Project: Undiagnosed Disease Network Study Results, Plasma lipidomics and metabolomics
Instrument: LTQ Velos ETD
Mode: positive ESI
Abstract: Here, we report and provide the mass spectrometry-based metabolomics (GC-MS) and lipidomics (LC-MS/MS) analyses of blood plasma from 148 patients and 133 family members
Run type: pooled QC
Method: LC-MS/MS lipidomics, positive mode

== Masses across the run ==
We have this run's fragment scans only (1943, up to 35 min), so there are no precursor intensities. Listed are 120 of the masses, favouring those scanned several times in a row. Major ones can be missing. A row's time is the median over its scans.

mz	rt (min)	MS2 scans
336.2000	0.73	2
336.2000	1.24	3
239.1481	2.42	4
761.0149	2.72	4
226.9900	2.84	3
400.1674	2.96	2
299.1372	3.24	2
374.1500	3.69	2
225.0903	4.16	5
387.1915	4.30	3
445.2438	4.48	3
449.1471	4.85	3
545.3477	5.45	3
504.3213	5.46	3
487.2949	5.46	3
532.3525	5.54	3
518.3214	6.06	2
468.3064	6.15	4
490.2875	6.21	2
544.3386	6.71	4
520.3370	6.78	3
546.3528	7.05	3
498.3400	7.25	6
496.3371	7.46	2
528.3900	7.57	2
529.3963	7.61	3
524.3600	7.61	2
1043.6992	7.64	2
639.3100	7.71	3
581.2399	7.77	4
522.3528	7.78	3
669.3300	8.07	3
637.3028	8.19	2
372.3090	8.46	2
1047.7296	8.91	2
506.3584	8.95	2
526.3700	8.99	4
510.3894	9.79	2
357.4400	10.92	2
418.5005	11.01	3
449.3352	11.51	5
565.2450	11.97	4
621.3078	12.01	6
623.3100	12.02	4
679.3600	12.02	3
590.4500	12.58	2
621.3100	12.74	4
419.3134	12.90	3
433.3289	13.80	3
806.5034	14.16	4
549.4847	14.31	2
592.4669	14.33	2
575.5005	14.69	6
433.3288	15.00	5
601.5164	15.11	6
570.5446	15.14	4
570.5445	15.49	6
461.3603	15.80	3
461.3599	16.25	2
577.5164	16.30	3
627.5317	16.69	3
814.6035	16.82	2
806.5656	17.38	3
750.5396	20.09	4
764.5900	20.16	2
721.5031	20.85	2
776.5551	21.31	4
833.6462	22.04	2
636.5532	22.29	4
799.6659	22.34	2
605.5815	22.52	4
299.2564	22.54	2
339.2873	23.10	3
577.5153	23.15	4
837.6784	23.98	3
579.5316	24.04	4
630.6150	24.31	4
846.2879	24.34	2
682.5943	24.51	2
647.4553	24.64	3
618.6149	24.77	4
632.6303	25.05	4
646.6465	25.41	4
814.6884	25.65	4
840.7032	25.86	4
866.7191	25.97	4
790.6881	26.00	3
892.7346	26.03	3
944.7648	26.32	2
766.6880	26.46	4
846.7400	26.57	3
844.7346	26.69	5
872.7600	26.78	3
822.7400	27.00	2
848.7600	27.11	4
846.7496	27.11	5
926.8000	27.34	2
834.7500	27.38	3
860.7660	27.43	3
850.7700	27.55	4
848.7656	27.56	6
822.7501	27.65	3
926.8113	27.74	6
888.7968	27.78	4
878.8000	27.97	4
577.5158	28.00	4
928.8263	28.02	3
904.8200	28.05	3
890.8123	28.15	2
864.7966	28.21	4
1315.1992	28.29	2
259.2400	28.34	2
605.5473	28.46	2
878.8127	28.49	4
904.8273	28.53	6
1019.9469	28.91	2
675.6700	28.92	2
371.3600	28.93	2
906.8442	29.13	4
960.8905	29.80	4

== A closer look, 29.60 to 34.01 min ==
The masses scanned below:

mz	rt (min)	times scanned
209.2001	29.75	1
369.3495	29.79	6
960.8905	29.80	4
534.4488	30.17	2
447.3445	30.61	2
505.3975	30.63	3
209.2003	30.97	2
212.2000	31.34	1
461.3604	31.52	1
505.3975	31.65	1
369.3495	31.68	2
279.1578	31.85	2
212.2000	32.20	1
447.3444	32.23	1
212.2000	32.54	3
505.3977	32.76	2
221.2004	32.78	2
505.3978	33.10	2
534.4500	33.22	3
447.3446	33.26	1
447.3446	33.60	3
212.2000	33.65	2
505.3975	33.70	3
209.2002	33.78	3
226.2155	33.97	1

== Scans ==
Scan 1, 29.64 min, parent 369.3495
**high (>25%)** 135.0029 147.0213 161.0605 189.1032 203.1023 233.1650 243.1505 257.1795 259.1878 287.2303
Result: Ion formula C27H45+; adduct and structure open. A better scan would help confirm this. Much of the strong signal is not assigned to this ion.

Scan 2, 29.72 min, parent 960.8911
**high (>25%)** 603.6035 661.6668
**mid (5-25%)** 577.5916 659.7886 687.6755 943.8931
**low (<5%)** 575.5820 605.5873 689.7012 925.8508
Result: Ion formula C61H118NO6+; adduct and structure open. A better scan would help confirm this.

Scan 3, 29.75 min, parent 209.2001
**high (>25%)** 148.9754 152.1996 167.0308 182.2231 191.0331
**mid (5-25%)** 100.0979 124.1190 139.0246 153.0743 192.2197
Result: Ion formula C13H25N2+; adduct and structure open. A better scan would help confirm this. Much of the strong signal is not assigned to this ion.

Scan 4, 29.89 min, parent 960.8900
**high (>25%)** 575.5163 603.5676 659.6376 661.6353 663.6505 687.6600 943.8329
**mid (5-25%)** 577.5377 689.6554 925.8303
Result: Best ion formula, uncertain: C61H118NO6+.

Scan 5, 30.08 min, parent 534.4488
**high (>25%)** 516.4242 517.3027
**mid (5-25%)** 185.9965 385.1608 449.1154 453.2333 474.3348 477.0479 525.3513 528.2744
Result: Best ion formula, uncertain: C33H60NO4+. A better scan would help confirm this. Much of the strong signal is not assigned to this ion.

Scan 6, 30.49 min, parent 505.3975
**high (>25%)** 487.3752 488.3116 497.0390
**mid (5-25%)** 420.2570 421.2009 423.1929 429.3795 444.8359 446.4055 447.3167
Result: Best ion formula, uncertain: C30H53N2O4+. A better scan would help confirm this. Much of the strong signal is not assigned to this ion.

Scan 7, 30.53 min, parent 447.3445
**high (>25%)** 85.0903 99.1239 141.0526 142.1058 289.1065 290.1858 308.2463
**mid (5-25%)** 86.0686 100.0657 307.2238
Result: Best ion formula, uncertain: C28H47O4+. A better scan would help confirm this. Much of the strong signal is not assigned to this ion.

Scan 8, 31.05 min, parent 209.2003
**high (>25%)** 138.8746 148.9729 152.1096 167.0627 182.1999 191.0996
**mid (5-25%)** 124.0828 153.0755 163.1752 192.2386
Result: No confident formula. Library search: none.

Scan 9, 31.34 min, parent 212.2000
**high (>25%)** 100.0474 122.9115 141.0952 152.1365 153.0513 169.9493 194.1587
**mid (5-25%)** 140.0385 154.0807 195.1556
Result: Ion formula C13H26NO+; adduct and structure open. A better scan would help confirm this. Much of the strong signal is not assigned to this ion.

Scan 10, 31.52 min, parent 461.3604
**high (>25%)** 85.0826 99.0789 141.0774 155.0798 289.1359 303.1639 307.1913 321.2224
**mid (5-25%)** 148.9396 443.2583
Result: Best ion formula, uncertain: C29H49O4+. This ion alone may not settle the call. Much of the strong signal is not assigned to this ion.

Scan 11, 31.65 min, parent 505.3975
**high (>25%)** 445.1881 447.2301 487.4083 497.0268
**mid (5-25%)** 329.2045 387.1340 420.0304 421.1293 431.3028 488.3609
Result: Best ion formula, uncertain: C30H53N2O4+. A better scan would help confirm this. Much of the strong signal is not assigned to this ion.

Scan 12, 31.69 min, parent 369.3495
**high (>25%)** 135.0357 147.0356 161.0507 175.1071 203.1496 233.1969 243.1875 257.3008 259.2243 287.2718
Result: Ion formula C27H45+; adduct and structure open. A better scan would help confirm this. Much of the strong signal is not assigned to this ion.

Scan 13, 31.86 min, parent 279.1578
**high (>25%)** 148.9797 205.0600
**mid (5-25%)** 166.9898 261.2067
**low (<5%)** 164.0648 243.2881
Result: Ion formula C16H23O4+; adduct and structure open. A better scan would help confirm this. Much of the strong signal is not assigned to this ion.

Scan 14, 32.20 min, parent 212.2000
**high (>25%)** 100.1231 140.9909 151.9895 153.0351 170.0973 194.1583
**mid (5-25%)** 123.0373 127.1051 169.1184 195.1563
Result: Best ion formula, uncertain: C13H26NO+. Much of the strong signal is not assigned to this ion.

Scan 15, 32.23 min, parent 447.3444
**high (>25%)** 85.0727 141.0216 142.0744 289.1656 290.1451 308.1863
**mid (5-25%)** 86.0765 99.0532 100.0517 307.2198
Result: Best ion formula, uncertain: C28H47O4+. A better scan would help confirm this. Much of the strong signal is not assigned to this ion.

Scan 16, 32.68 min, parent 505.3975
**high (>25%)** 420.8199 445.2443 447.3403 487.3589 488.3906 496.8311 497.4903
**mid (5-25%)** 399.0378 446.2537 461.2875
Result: Best ion formula, uncertain: C30H53N2O4+. A better scan would help confirm this. Much of the strong signal is not assigned to this ion.

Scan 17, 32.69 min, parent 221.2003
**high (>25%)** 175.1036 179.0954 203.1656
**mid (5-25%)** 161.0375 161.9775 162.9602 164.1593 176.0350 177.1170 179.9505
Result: Best ion formula, uncertain: C14H25N2+. Much of the strong signal is not assigned to this ion.

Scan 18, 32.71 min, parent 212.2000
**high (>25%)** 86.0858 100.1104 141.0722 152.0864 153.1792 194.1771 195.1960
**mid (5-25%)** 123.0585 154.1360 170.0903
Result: Best ion formula, uncertain: C13H26NO+. Much of the strong signal is not assigned to this ion.

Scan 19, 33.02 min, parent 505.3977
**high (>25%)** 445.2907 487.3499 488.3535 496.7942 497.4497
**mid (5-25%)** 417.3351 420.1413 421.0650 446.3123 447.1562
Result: Best ion formula, uncertain: C30H53N2O4+. A better scan would help confirm this. Much of the strong signal is not assigned to this ion.

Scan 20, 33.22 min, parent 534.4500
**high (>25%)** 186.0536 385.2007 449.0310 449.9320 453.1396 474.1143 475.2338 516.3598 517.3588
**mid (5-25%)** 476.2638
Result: Best ion formula, uncertain: C33H60NO4+. A better scan would help confirm this. Much of the strong signal is not assigned to this ion.

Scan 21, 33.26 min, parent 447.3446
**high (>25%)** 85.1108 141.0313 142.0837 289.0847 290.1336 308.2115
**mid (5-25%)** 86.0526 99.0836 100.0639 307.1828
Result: Best ion formula, uncertain: C28H47O4+. A better scan would help confirm this. Much of the strong signal is not assigned to this ion.

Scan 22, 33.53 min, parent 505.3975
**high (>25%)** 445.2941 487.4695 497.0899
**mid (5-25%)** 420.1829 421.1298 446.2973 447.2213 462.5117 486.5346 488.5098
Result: Best ion formula, uncertain: C30H53N2O4+. A better scan would help confirm this. Much of the strong signal is not assigned to this ion.

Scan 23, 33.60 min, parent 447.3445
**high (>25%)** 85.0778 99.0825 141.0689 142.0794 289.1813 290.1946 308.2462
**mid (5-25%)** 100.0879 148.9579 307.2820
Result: Best ion formula, uncertain: C28H47O4+. Much of the strong signal is not assigned to this ion.

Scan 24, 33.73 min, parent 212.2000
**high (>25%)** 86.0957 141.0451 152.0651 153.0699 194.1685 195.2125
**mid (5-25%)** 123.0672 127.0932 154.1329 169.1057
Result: Best ion formula, uncertain: C13H26NO+. Much of the strong signal is not assigned to this ion.

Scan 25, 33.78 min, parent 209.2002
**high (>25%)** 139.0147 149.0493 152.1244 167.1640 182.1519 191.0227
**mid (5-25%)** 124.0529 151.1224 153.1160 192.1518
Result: Reads as siloxane background ion. A better scan would help confirm this.

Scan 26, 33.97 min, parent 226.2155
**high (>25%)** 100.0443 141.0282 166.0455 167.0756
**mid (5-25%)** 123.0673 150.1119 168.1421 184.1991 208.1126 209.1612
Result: No confident formula. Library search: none.

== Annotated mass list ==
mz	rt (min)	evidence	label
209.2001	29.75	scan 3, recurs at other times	probably C13H25N2+ (the spectrum may be mixed) (perhaps background, or a peak's tail)
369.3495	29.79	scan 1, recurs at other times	probably C27H45+ (the spectrum may be mixed) (perhaps background, or a peak's tail)
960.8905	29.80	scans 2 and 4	probably C61H118NO6+
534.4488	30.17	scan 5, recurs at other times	tentatively C33H60NO4+ (the spectrum may be mixed) (perhaps background, or a peak's tail)
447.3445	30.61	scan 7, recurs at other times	tentatively C28H47O4+ (the spectrum may be mixed) (perhaps background, or a peak's tail)
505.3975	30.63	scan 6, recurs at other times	tentatively C30H53N2O4+ (the spectrum may be mixed) (perhaps background, or a peak's tail)
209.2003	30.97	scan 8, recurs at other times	unassigned (perhaps background, or a peak's tail)
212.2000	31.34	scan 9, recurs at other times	probably C13H26NO+ (the spectrum may be mixed) (perhaps background, or a peak's tail)
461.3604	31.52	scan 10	tentatively C29H49O4+ (the spectrum may be mixed)
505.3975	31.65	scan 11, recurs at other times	tentatively C30H53N2O4+ (the spectrum may be mixed) (perhaps background, or a peak's tail)
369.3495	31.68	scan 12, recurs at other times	probably C27H45+ (the spectrum may be mixed) (perhaps background, or a peak's tail)
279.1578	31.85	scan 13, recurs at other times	probably C16H23O4+ (the spectrum may be mixed) (perhaps background, or a peak's tail)
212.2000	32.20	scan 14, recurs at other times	tentatively C13H26NO+ (the spectrum may be mixed) (perhaps background, or a peak's tail)
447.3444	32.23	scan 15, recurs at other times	tentatively C28H47O4+ (the spectrum may be mixed) (perhaps background, or a peak's tail)
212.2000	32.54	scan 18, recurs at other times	tentatively C13H26NO+ (the spectrum may be mixed) (perhaps background, or a peak's tail)
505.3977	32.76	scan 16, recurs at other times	tentatively C30H53N2O4+ (the spectrum may be mixed) (perhaps background, or a peak's tail)
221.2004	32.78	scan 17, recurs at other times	tentatively C14H25N2+ (the spectrum may be mixed) (perhaps background, or a peak's tail)
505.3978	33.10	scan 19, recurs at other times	tentatively C30H53N2O4+ (the spectrum may be mixed) (perhaps background, or a peak's tail)
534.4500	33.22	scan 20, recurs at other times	tentatively C33H60NO4+ (the spectrum may be mixed) (perhaps background, or a peak's tail)
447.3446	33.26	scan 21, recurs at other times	tentatively C28H47O4+ (the spectrum may be mixed) (perhaps background, or a peak's tail)
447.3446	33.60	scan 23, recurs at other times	tentatively C28H47O4+ (the spectrum may be mixed) (perhaps background, or a peak's tail)
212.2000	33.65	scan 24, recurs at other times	tentatively C13H26NO+ (the spectrum may be mixed) (perhaps background, or a peak's tail)
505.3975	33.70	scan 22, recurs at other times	tentatively C30H53N2O4+ (the spectrum may be mixed) (perhaps background, or a peak's tail)
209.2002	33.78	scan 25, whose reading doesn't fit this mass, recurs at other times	unassigned (perhaps background, or a peak's tail)
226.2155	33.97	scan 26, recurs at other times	unassigned (perhaps background, or a peak's tail)